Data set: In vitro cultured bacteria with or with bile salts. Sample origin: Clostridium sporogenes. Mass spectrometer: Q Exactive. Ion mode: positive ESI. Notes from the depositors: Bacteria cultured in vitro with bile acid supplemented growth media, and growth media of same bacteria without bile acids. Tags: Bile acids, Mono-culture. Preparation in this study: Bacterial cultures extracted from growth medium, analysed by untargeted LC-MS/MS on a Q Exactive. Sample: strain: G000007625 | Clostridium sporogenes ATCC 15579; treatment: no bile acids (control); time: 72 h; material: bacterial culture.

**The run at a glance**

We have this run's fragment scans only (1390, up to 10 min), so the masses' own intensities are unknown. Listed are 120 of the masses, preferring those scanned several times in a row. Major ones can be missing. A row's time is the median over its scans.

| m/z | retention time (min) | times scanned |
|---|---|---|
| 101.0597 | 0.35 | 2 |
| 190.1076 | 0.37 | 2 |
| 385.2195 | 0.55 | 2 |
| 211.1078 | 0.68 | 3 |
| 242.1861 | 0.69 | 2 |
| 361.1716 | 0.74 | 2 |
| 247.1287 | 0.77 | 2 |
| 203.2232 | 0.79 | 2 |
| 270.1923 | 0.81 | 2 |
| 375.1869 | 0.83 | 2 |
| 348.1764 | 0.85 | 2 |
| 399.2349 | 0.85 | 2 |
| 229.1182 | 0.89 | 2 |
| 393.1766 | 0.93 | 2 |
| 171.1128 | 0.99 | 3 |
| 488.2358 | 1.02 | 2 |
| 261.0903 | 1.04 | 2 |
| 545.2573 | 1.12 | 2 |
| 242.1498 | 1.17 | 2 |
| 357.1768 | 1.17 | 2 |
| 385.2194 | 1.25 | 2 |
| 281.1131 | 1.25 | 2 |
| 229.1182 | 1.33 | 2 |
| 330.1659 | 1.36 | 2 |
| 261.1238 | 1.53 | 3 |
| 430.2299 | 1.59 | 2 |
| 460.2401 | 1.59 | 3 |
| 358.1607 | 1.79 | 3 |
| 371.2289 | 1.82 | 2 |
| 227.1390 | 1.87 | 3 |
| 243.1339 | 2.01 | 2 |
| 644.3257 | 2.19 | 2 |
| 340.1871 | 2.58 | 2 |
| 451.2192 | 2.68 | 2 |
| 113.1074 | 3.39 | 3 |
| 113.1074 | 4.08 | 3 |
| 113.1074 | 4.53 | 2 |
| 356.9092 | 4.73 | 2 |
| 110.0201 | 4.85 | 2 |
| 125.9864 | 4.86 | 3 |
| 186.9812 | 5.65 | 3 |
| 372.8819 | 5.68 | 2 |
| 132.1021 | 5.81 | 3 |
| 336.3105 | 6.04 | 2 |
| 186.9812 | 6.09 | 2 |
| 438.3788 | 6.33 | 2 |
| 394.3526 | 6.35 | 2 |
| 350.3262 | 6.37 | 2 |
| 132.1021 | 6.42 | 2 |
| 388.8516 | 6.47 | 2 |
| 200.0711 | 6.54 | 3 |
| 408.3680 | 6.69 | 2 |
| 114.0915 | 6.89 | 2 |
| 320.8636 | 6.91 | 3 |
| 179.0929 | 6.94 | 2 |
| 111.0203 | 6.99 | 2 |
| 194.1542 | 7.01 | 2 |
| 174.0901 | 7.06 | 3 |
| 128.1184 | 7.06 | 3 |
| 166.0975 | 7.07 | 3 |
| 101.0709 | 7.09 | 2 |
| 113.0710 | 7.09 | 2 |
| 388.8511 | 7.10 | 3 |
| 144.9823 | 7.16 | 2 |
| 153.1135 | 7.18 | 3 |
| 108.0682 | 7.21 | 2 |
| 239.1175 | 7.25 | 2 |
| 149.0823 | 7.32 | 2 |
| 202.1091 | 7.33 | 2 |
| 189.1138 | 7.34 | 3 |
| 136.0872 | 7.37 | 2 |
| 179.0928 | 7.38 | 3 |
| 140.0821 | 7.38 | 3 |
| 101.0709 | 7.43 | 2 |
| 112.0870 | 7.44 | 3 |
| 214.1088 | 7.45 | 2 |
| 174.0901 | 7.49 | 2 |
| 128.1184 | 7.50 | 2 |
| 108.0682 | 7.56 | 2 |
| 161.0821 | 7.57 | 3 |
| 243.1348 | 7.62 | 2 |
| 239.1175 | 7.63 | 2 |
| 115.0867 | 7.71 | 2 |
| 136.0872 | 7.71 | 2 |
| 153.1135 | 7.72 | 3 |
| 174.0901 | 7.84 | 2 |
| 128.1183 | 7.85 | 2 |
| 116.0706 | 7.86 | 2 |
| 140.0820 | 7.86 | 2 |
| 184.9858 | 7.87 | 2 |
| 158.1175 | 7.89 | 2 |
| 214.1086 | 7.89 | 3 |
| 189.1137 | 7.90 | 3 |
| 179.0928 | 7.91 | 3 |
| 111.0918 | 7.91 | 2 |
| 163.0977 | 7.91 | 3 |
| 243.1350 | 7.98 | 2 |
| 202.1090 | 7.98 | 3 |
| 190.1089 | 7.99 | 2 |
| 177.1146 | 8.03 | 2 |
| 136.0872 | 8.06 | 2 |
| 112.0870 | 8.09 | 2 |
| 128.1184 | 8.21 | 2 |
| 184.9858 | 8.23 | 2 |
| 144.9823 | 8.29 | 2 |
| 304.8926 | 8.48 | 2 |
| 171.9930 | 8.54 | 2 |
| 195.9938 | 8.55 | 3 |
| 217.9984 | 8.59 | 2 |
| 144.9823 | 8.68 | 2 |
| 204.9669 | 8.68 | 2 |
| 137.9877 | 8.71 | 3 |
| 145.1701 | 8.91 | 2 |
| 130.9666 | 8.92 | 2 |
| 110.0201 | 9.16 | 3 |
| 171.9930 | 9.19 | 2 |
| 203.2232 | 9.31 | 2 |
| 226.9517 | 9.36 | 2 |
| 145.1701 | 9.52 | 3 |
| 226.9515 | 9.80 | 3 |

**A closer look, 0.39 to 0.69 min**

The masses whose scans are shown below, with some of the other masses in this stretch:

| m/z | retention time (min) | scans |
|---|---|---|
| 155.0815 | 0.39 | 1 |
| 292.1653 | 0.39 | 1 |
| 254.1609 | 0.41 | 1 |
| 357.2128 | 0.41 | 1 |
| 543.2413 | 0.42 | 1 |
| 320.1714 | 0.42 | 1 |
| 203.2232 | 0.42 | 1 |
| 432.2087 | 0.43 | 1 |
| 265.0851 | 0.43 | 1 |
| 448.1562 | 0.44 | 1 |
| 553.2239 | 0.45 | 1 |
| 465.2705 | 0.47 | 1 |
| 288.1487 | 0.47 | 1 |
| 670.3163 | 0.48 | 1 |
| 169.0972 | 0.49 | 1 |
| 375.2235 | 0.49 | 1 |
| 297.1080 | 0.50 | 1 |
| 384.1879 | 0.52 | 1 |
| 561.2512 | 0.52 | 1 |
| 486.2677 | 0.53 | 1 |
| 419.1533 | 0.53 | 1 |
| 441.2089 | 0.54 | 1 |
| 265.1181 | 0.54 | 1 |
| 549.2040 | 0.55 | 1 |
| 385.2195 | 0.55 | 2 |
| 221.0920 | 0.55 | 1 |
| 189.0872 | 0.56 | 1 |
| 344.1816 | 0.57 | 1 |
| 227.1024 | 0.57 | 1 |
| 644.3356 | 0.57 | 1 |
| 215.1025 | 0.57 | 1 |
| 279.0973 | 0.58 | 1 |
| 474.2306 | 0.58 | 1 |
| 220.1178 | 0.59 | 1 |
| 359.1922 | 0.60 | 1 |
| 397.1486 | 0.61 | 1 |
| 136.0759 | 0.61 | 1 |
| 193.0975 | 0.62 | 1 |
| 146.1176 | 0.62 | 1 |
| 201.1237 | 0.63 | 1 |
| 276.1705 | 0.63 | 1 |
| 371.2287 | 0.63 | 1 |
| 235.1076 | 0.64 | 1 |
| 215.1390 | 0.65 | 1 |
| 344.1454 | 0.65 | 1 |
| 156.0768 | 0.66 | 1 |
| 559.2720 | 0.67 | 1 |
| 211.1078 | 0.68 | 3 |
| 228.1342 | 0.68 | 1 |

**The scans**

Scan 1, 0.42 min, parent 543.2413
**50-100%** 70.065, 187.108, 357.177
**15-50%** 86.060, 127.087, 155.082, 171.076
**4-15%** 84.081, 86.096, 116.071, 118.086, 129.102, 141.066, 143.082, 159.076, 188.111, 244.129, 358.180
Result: C22H35N6O10+; most likely C22H34N6O10 as [M+H]+. No structure assigned.
Peak assignments:
70.065 = C4H8N+
84.081 = C5H10N+
86.060 = C4H8NO+
86.096 = C5H12N+
116.071 = C5H10NO2+
118.086 = C5H12NO2+
127.087 = C6H11N2O+
129.102 = C6H13N2O+
141.066 = C6H9N2O2+
143.082 = C6H11N2O2+
155.082 = C7H11N2O2+
159.076 = C6H11N2O3+
171.076 = C7H11N2O3+
187.108 = C8H15N2O3+
244.129 = C10H18N3O4+
Structure candidates for C22H34N6O10 [M+H]+, most likely first:
CC(NC(=O)C1CCCN1C(=O)CNC(=O)C1CC(O)CN1C(=O)C(CCC(=O)O)NC(=O)CN)C(=O)O (in silico) (0.19)
none of these (0.81)

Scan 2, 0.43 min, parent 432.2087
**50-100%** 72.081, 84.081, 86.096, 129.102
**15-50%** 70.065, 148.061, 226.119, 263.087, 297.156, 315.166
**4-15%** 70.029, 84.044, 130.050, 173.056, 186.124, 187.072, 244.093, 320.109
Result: C17H30N5O8+; most likely C17H29N5O8 as [M+H]+. No structure assigned. Class: Polypeptides. This scan alone may not settle the call.
Peak assignments:
70.029 = C3H4NO+
70.065 = C4H8N+
72.081 = C4H10N+
84.044 = C4H6NO+
84.081 = C5H10N+
86.096 = C5H12N+
129.102 = C6H13N2O+
130.050 = C5H8NO3+
148.061 = C5H10NO4+
173.056 = C6H9N2O4+
186.124 = C8H16N3O2+
187.072 = C7H11N2O4+
226.119 = C10H16N3O3+
244.093 = C9H14N3O5+ (C8H16N2O3 lost)
263.087 = C9H15N2O7+ (C8H15N3O lost)
315.166 = C13H23N4O5+ (C4H7NO3 lost)
320.109 = C11H18N3O8+ (C6H12N2 lost)

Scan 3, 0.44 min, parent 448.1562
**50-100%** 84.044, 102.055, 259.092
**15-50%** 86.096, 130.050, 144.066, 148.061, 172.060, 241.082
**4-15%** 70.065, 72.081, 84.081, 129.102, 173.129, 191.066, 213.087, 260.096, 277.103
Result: C17H26N3O11+; most likely C17H25N3O11 as [M+H]+. No structure assigned.
Peak assignments:
70.065 = C4H8N+
72.081 = C4H10N+
84.044 = C4H6NO+
84.081 = C5H10N+
86.096 = C5H12N+
102.055 = C4H8NO2+
129.102 = C6H13N2O+
130.050 = C5H8NO3+
144.066 = C6H10NO3+
148.061 = C5H10NO4+
172.060 = C7H10NO4+
173.129 = C8H17N2O2+
191.066 = C6H11N2O5+
213.087 = C9H13N2O4+
241.082 = C10H13N2O5+
259.092 = C10H15N2O6+ (C7H11NO5 lost)
277.103 = C10H17N2O7+ (C7H9NO4 lost)
Structure candidates for C17H25N3O11 [M+H]+, most likely first:
CC(=O)NC(CCC(=O)O)C(=O)NC(CCC(=O)O)C(=O)NC(CCC(=O)O)C(=O)O (in silico) (0.20)
none of these (0.80)

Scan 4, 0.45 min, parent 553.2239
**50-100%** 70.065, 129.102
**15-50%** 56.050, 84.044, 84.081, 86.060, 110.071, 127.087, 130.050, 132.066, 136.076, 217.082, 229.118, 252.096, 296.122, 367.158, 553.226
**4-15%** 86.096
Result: C21H34N6NaO10+; most likely C21H34N6O10 as [M+Na]+. No structure assigned. This ion alone may not settle the call.
Peak assignments:
56.050 = C3H6N+
70.065 = C4H8N+
84.044 = C4H6NO+
84.081 = C5H10N+
86.060 = C4H8NO+
86.096 = C5H12N+
110.071 = C5H8N3+
127.087 = C6H11N2O+
129.102 = C6H13N2O+
130.050 = C5H8NO3+
132.066 = C5H10NO3+
136.076 = C8H10NO+
229.118 = C10H17N2O4+
252.096 = C9H15N3NaO4+
296.122 = C11H19N3NaO5+
553.226 = C21H34N6NaO10+ precursor

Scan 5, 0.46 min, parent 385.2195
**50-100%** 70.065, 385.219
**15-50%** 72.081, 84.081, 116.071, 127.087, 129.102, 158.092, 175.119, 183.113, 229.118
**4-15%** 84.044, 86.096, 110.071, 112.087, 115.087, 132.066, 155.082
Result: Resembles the [M+H]+ spectrum of Pyroglutamylisoleucylarginine (CCC(C)C(NC(=O)C1CCC(=O)N1)C(=O)NC(CCCN=C(N)N)C(=O)O, m/z 399.2350); the precursor differs by -CH2. So [M+H]+ of C16H28N6O5. The scaffold is a hypothesis.
Peak assignments:
70.065 = C4H8N+
72.081 = C4H10N+
84.044 = C4H6NO+
84.081 = C5H10N+
86.096 = C5H12N+
110.071 = C5H8N3+
112.087 = C5H10N3+
115.087 = C5H11N2O+
116.071 = C5H10NO2+
158.092 = C6H12N3O2+
175.119 = C6H15N4O2+
183.113 = C9H15N2O2+
385.219 = C16H29N6O5+ precursor

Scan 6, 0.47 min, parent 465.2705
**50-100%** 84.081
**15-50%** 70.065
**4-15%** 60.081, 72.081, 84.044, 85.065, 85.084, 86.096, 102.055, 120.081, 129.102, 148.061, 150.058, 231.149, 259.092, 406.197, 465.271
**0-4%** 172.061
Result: Small ions: 129.102 C6H13N2O+, 120.081 C8H10N+, 102.055 C4H8NO2+, 86.096 C5H12N+, 84.081 C5H10N+, 84.044 C4H6NO+, 72.081 C4H10N+, 70.065 C4H8N+, 60.081 C3H10N+. Often a marker: 84.081 (lysine or pipecolate immonium), 70.065 (proline immonium); isomers are possible. Candidate ion formulas, none certain: C23H37N4O6+ 0.23. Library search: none.

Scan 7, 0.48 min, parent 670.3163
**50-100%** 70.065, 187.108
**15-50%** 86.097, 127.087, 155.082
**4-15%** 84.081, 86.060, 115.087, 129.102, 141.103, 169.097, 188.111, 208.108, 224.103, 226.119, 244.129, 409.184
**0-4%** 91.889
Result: Small ions: 169.097 C8H13N2O2+, 155.082 C7H11N2O2+, 141.103 C7H13N2O+, 129.102 C6H13N2O+, 127.087 C6H11N2O+, 115.087 C5H11N2O+, 86.097 C5H12N+, 70.065 C4H8N+. Often a marker: 70.065 (proline immonium); isomers are possible. No confident formula. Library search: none.

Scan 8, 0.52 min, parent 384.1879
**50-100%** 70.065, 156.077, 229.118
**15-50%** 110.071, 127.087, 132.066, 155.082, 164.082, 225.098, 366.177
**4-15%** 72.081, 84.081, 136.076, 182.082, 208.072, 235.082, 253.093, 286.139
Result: Mass differences fit H2O to 366.177. Candidate ion formulas, none certain: C16H26N5O6+ 0.69. Top candidate: [M+H]+ of C16H25N5O6. Under C16H26N5O6+: assigned product ions: 366.177 C16H24N5O5+, 286.139 C12H20N3O5+, 253.093 C10H13N4O4+, 235.082 C10H11N4O3+, 229.118 C10H17N2O4+, 225.098 C9H13N4O3+, 208.072 C9H10N3O3+, 182.082 C9H12NO3+, 164.082 C8H10N3O+, 156.077 C6H10N3O2+, 155.082 C7H11N2O2+, 136.076 C8H10NO+, 132.066 C5H10NO3+, 127.087 C6H11N2O+, 110.071 C5H8N3+, 84.081 C5H10N+, 72.081 C4H10N+, 70.065 C4H8N+. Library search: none.

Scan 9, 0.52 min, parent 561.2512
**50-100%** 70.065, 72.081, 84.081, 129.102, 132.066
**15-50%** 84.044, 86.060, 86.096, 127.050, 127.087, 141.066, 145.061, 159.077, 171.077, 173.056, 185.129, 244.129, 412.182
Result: Tentative composition C22H37N6O11+. This ion alone may not settle the call.
Peak assignments:
70.065 = C4H8N+
72.081 = C4H10N+
84.044 = C4H6NO+
84.081 = C5H10N+
86.060 = C4H8NO+
86.096 = C5H12N+
127.050 = C5H7N2O2+
127.087 = C6H11N2O+
129.102 = C6H13N2O+
132.066 = C5H10NO3+
141.066 = C6H9N2O2+
145.061 = C5H9N2O3+
159.077 = C6H11N2O3+
171.077 = C7H11N2O3+
185.129 = C9H17N2O2+
244.129 = C10H18N3O4+

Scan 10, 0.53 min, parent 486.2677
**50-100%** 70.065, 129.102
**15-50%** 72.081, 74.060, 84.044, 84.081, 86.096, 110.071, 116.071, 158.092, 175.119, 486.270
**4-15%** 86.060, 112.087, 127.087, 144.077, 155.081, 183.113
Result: Small ions: 158.092 C6H12N3O2+, 155.081 C7H11N2O2+, 144.077 C5H10N3O2+, 129.102 C6H13N2O+, 127.087 C6H11N2O+, 116.071 C5H10NO2+, 112.087 C5H10N3+, 110.071 C5H8N3+, 86.096 C5H12N+, 86.060 C4H8NO+, 84.081 C5H10N+, 84.044 C4H6NO+, 74.060 C3H8NO+, 72.081 C4H10N+, 70.065 C4H8N+. Often a marker: 110.071 (histidine immonium), 86.096 (leucine or isoleucine immonium), 84.081 (lysine or pipecolate immonium); isomers are possible. No confident formula. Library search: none.

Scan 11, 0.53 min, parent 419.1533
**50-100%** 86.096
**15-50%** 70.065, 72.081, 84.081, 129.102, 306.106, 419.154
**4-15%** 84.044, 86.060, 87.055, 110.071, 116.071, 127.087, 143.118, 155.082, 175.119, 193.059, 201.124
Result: Small ions: 155.082 C7H11N2O2+, 143.118 C7H15N2O+, 129.102 C6H13N2O+, 127.087 C6H11N2O+, 116.071 C5H10NO2+, 110.071 C5H8N3+, 87.055 C3H7N2O+, 86.096 C5H12N+, 86.060 C4H8NO+, 84.081 C5H10N+, 84.044 C4H6NO+, 72.081 C4H10N+, 70.065 C4H8N+. Often a marker: 86.096 (leucine or isoleucine immonium), 84.081 (lysine or pipecolate immonium), 70.065 (proline immonium); isomers are possible. Candidate ion formulas, none certain: C14H23N6O9+ 0.09. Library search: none.

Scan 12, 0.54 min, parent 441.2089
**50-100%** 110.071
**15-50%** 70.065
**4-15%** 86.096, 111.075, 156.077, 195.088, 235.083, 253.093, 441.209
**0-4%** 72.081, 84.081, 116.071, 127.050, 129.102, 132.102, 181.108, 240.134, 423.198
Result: Small ions: 156.077 C6H10N3O2+, 110.071 C5H8N3+, 86.096 C5H12N+, 70.065 C4H8N+. Often a marker: 110.071 (histidine immonium), 70.065 (proline immonium); isomers are possible. Candidate ion formulas, none certain: C18H29N6O7+ 0.25. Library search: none.

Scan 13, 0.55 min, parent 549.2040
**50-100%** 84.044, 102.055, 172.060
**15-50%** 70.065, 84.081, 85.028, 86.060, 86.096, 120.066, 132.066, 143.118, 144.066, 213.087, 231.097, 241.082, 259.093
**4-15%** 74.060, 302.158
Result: Small ions: 144.066 C6H10NO3+, 143.118 C7H15N2O+, 132.066 C5H10NO3+, 120.066 C4H10NO3+, 102.055 C4H8NO2+, 86.096 C5H12N+, 86.060 C4H8NO+, 85.028 C4H5O2+, 84.081 C5H10N+, 84.044 C4H6NO+, 74.060 C3H8NO+, 70.065 C4H8N+. Often a marker: 86.096 (leucine or isoleucine immonium), 84.081 (lysine or pipecolate immonium), 84.044 (glutamate or glutamine fragment); isomers are possible. Candidate ion formulas, none certain: C21H33N4O13+ 0.23. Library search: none.

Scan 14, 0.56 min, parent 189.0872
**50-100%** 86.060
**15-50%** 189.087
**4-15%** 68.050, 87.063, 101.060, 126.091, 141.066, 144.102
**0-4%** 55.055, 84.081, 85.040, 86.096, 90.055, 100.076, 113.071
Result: Ion formula C7H13N2O4+; adduct and structure open. Class: Carboxylic acids and derivatives.
Peak assignments:
68.050 = C4H6N+ (C3H7NO4 lost)
86.060 = C4H8NO+ (C3H5NO3 lost)
101.060 = C5H9O2+ (C2H4N2O2 lost)
141.066 = C6H9N2O2+ (CH4O2 lost)
189.087 = C7H13N2O4+ precursor

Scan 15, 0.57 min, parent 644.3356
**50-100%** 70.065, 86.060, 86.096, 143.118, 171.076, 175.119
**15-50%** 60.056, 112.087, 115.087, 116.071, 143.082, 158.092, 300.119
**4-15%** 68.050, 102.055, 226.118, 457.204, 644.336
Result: C26H46N9O10+; most likely C26H45N9O10 as [M+H]+. No structure assigned.
Peak assignments:
68.050 = C4H6N+
70.065 = C4H8N+
86.060 = C4H8NO+
86.096 = C5H12N+
102.055 = C4H8NO2+
112.087 = C5H10N3+
115.087 = C5H11N2O+
116.071 = C5H10NO2+
143.082 = C6H11N2O2+
143.118 = C7H15N2O+
158.092 = C6H12N3O2+
171.076 = C7H11N2O3+
175.119 = C6H15N4O2+
226.118 = C10H16N3O3+
300.119 = C12H18N3O6+
457.204 = C18H29N6O8+ (C8H17N3O2 lost)
644.336 = C26H46N9O10+ precursor
Structure candidates for C26H45N9O10 [M+H]+, most likely first:
CC(C)CC(NC(=O)CN)C(=O)N1CC(O)CC1C(=O)NCC(=O)NC(CCC(=O)O)C(=O)NC(CCCN=C(N)N)C(=O)O (0.11)
CCC(C)C(NC(=O)CN)C(=O)N1CC(O)CC1C(=O)NCC(=O)NC(CCC(=O)O)C(=O)NC(CCCNC(=N)N)C(=O)O (in silico) (0.03)
none of these (0.86)

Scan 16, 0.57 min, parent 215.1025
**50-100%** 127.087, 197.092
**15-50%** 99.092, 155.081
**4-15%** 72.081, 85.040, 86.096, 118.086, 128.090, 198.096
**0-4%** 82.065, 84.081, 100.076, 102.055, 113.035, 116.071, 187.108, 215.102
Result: C9H15N2O4+; most likely C9H14N2O4 as [M+H]+. No structure assigned.
Peak assignments:
72.081 = C4H10N+ (C5H5NO4 lost)
85.040 = C3H5N2O+ (C6H10O3 lost)
86.096 = C5H12N+ (C4H3NO4 lost)
99.092 = C5H11N2+ (C4H4O4 lost)
118.086 = C5H12NO2+ (C4H3NO2 lost)
127.087 = C6H11N2O+ (C3H4O3 lost)
155.081 = C7H11N2O2+ (C2H4O2 lost)
197.092 = C9H13N2O3+ (H2O lost)
215.102 = C9H15N2O4+ precursor
Structure candidates for C9H14N2O4 [M+H]+, most likely first:
Cairomycin A, CC(C)C1NC(=O)C(CC(=O)O)NC1=O (0.10)
none of these (0.90)

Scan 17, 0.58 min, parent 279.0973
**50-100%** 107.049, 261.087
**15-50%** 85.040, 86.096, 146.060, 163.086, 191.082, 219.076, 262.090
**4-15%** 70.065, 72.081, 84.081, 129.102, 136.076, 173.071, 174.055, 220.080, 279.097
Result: C13H15N2O5+; most likely C13H14N2O5 as [M+H]+. No structure assigned.
Peak assignments:
70.065 = C4H8N+
72.081 = C4H10N+
84.081 = C5H10N+ (C8H5NO5 lost)
85.040 = C3H5N2O+ (C10H10O4 lost)
107.049 = C7H7O+ (C6H8N2O4 lost)
136.076 = C8H10NO+ (C5H5NO4 lost)
146.060 = C9H8NO+ (C4H7NO4 lost)
163.086 = C9H11N2O+ (C4H4O4 lost)
173.071 = C10H9N2O+ (C3H6O4 lost)
174.055 = C10H8NO2+ (C3H7NO3 lost)
191.082 = C10H11N2O2+ (C3H4O3 lost)
219.076 = C11H11N2O3+ (C2H4O2 lost)
261.087 = C13H13N2O4+ (H2O lost)
279.097 = C13H15N2O5+ precursor
Structure candidates for C13H14N2O5 [M+H]+, most likely first:
O=C(O)CC1NC(=O)C(Cc2ccc(O)cc2)NC1=O (in silico) (0.19)
none of these (0.81)

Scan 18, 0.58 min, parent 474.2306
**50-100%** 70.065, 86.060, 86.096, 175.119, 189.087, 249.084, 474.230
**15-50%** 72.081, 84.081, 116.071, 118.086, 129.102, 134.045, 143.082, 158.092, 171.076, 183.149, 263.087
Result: C18H32N7O8+; most likely C18H31N7O8 as [M+H]+. No structure assigned.
Peak assignments:
70.065 = C4H8N+
72.081 = C4H10N+
84.081 = C5H10N+
86.060 = C4H8NO+
86.096 = C5H12N+
116.071 = C5H10NO2+
118.086 = C5H12NO2+
129.102 = C6H13N2O+
134.045 = C4H8NO4+
143.082 = C6H11N2O2+
158.092 = C6H12N3O2+
171.076 = C7H11N2O3+
175.119 = C6H15N4O2+
183.149 = C10H19N2O+
189.087 = C7H13N2O4+
263.087 = C9H15N2O7+
474.230 = C18H32N7O8+ precursor

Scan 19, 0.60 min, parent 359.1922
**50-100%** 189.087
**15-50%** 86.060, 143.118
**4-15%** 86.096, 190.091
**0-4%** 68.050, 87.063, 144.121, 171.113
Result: C15H27N4O6+; most likely C15H26N4O6 as [M+H]+. No structure assigned.
Peak assignments:
86.060 = C4H8NO+
86.096 = C5H12N+
143.118 = C7H15N2O+
189.087 = C7H13N2O4+ (C8H14N2O2 lost)
Structure candidates for C15H26N4O6 [M+H]+, most likely first:
CC(C)CC(NC(=O)CN)C(=O)N1CC(O)CC1C(=O)NCC(=O)O (in silico) (0.10)
CCC(C)C(NC(=O)CN)C(=O)N1CC(O)CC1C(=O)NCC(=O)O (in silico) (0.04)
none of these (0.86)

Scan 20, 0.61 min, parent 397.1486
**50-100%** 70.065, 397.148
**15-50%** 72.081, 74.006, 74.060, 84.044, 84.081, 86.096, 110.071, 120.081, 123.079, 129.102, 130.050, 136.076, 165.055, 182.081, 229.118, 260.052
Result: Elutes with scan 19, and the two masses fit one molecule, C15H26N4O6, as [M+H]+ there and [M+K]+ here. That would make the ion C15H26KN4O6+.
Peak assignments:
70.065 = C4H8N+
72.081 = C4H10N+
74.060 = C3H8NO+
84.044 = C4H6NO+
84.081 = C5H10N+
86.096 = C5H12N+
110.071 = C5H8N3+
120.081 = C8H10N+
123.079 = C6H9N3+•
129.102 = C6H13N2O+
130.050 = C5H8NO3+
136.076 = C8H10NO+
182.081 = C9H12NO3+
229.118 = C10H17N2O4+ (C5H9KN2O2 lost)
397.148 = C15H26KN4O6+ precursor

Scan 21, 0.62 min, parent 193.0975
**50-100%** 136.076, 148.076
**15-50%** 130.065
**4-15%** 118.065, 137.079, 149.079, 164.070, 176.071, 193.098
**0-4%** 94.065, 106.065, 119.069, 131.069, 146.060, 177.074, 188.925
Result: Ion formula C10H13N2O2+; adduct and structure open.
Peak assignments:
118.065 = C8H8N+ (C2H5NO2 lost)
130.065 = C9H8N+ (CH5NO2 lost)
136.076 = C8H10NO+ (C2H3NO lost)
148.076 = C9H10NO+ (CH3NO lost)
164.070 = C9H10NO2+ (CH3N lost)
176.071 = C10H10NO2+ (NH3 lost)
193.098 = C10H13N2O2+ precursor
Structure candidates for C10H12N2O2 [M+H]+, most likely first:
N-[2-(3-aminopropanoyl)phenyl]formamide, NCCC(=O)c1ccccc1NC=O (0.44)
N-(2-acetylphenyl)-2-aminoacetamide, CC(=O)c1ccccc1NC(=O)CN (0.22)
none of these (0.34)

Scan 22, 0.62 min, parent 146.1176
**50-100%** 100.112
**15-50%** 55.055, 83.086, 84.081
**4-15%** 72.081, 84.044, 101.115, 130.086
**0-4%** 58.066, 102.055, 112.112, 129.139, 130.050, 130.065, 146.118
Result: Ion formula C7H16NO2+; adduct and structure open.
Peak assignments:
55.055 = C4H7+ (C3H9NO2 lost)
72.081 = C4H10N+ (C3H6O2 lost)
83.086 = C6H11+ (CH5NO2 lost)
84.044 = C4H6NO+
84.081 = C5H10N+ (C2H6O2 lost)
100.112 = C6H14N+ (CH2O2 lost)
130.086 = C6H12NO2+ (CH4 lost)
146.118 = C7H16NO2+ precursor

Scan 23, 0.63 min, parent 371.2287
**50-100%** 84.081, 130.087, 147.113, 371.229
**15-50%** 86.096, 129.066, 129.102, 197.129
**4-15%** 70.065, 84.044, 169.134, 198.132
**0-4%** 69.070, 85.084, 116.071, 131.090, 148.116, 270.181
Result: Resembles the [M+H]+ spectrum of PyroGlu-Pro-Lys (NCCCCC(NC(=O)C1CCCN1C(=O)C1CCC(=O)N1)C(=O)O, m/z 355.1976); the precursor differs by +CH4. Ion C17H31N4O5+, neutral C17H30N4O5. The scaffold is a hypothesis.
Peak assignments:
70.065 = C4H8N+
84.044 = C4H6NO+
84.081 = C5H10N+
86.096 = C5H12N+
129.102 = C6H13N2O+
130.087 = C6H12NO2+
147.113 = C6H15N2O2+
197.129 = C10H17N2O2+ (C7H14N2O3 lost)
371.229 = C17H31N4O5+ precursor

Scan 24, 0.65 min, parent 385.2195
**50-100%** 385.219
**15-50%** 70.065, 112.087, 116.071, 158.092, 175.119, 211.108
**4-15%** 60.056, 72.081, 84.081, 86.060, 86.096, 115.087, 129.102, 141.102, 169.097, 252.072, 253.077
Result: Tentative composition C16H29N6O5+. This scan alone may not settle the call.
Peak assignments:
70.065 = C4H8N+
72.081 = C4H10N+
84.081 = C5H10N+
86.060 = C4H8NO+
86.096 = C5H12N+
112.087 = C5H10N3+
115.087 = C5H11N2O+
116.071 = C5H10NO2+
129.102 = C6H13N2O+
141.102 = C7H13N2O+
158.092 = C6H12N3O2+
169.097 = C8H13N2O2+
175.119 = C6H15N4O2+
211.108 = C10H15N2O3+ (C6H14N4O2 lost)
385.219 = C16H29N6O5+ precursor

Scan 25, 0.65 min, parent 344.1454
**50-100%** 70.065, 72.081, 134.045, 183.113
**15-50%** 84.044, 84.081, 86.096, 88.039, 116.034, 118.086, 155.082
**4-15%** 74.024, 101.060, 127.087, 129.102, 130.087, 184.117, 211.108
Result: C14H22N3O7+; most likely C14H21N3O7 as [M+H]+. No structure assigned.
Peak assignments:
70.065 = C4H8N+
72.081 = C4H10N+
74.024 = C2H4NO2+
84.044 = C4H6NO+
84.081 = C5H10N+
86.096 = C5H12N+
88.039 = C3H6NO2+
101.060 = C5H9O2+
116.034 = C4H6NO3+
118.086 = C5H12NO2+
127.087 = C6H11N2O+
129.102 = C6H13N2O+
130.087 = C6H12NO2+
134.045 = C4H8NO4+
155.082 = C7H11N2O2+ (C7H11NO5 lost)
183.113 = C9H15N2O2+ (C5H7NO5 lost)
211.108 = C10H15N2O3+ (C4H7NO4 lost)

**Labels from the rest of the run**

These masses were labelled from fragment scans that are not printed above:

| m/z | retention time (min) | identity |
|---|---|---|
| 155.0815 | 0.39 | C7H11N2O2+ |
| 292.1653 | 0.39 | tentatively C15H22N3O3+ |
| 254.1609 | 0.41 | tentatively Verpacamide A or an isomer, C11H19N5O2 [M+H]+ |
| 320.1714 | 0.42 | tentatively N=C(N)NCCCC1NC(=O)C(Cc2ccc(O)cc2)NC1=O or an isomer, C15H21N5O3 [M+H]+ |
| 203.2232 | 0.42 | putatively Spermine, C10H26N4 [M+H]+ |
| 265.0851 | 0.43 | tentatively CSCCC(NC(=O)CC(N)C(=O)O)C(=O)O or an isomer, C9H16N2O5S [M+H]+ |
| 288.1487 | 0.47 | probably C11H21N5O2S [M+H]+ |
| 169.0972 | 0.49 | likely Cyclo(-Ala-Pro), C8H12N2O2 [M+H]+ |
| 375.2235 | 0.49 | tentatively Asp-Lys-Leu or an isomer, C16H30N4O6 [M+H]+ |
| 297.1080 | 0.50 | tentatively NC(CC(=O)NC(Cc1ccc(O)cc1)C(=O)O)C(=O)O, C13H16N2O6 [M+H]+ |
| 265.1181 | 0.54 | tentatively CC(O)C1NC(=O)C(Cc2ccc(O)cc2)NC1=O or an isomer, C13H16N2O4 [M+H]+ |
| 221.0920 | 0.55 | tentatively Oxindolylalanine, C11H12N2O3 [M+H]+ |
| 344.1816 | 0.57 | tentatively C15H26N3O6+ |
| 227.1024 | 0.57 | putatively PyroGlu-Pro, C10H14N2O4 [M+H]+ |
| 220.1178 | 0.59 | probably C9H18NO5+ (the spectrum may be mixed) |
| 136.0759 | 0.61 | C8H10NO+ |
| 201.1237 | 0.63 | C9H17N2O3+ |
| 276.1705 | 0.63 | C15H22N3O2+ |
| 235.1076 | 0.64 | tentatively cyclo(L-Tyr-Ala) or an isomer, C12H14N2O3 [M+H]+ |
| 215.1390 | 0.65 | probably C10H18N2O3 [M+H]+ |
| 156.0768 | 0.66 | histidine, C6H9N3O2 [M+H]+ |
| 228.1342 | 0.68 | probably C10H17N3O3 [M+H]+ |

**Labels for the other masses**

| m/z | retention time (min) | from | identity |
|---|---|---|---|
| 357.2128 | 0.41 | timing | probably [M+H-H2O]+ of the molecule that gives 375.2235 (tentatively Asp-Lys-Leu or an isomer) |
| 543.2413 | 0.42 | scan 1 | probably C22H34N6O10 [M+H]+ |
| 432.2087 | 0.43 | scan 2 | probably C17H29N5O8 [M+H]+ |
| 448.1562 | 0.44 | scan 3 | probably C17H25N3O11 [M+H]+ |
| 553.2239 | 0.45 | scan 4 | probably C21H34N6O10 [M+Na]+ |
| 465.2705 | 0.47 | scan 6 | unassigned |
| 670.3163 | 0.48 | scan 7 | unassigned |
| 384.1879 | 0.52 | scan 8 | unassigned |
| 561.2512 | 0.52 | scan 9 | tentatively C22H37N6O11+ |
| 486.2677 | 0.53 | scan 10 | unassigned |
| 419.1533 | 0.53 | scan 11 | unassigned |
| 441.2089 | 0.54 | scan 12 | unassigned |
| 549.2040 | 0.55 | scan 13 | unassigned |
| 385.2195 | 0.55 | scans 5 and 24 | probably C16H28N6O5 [M+H]+ |
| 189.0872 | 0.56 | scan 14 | C7H13N2O4+ |
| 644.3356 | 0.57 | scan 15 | probably C26H45N9O10 [M+H]+ |
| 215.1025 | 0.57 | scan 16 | probably C9H14N2O4 [M+H]+ |
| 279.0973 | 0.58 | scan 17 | probably C13H14N2O5 [M+H]+ |
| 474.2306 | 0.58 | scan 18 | probably C18H31N7O8 [M+H]+ |
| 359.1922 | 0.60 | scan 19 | probably C15H26N4O6 [M+H]+ |
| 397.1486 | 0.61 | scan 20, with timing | probably [M+K]+ of the molecule that gives 359.1922 (C15H26N4O6) |
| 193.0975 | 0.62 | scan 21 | C10H13N2O2+ |
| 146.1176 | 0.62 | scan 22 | C7H16NO2+ |
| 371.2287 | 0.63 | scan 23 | probably C17H30N4O5 [M+H]+ |
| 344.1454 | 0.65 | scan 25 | probably C14H21N3O7 [M+H]+ |
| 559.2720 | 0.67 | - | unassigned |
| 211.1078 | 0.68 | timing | probably [M+H-NH3]+ of the molecule that gives 228.1342 (C10H17N3O3) |

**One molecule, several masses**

- At 0.49 min, 2 masses probably come from one molecule, tentatively Asp-Lys-Leu or an isomer (C16H30N4O6): 375.2235 [M+H]+ and 357.2128 [M+H-H2O]+.
- At 0.60 min, 2 masses probably come from one molecule, C15H26N4O6: 359.1922 [M+H]+ and 397.1486 [M+K]+.
- At 0.68 min, 2 masses probably come from one molecule, C10H17N3O3: 228.1342 [M+H]+ and 211.1078 [M+H-NH3]+.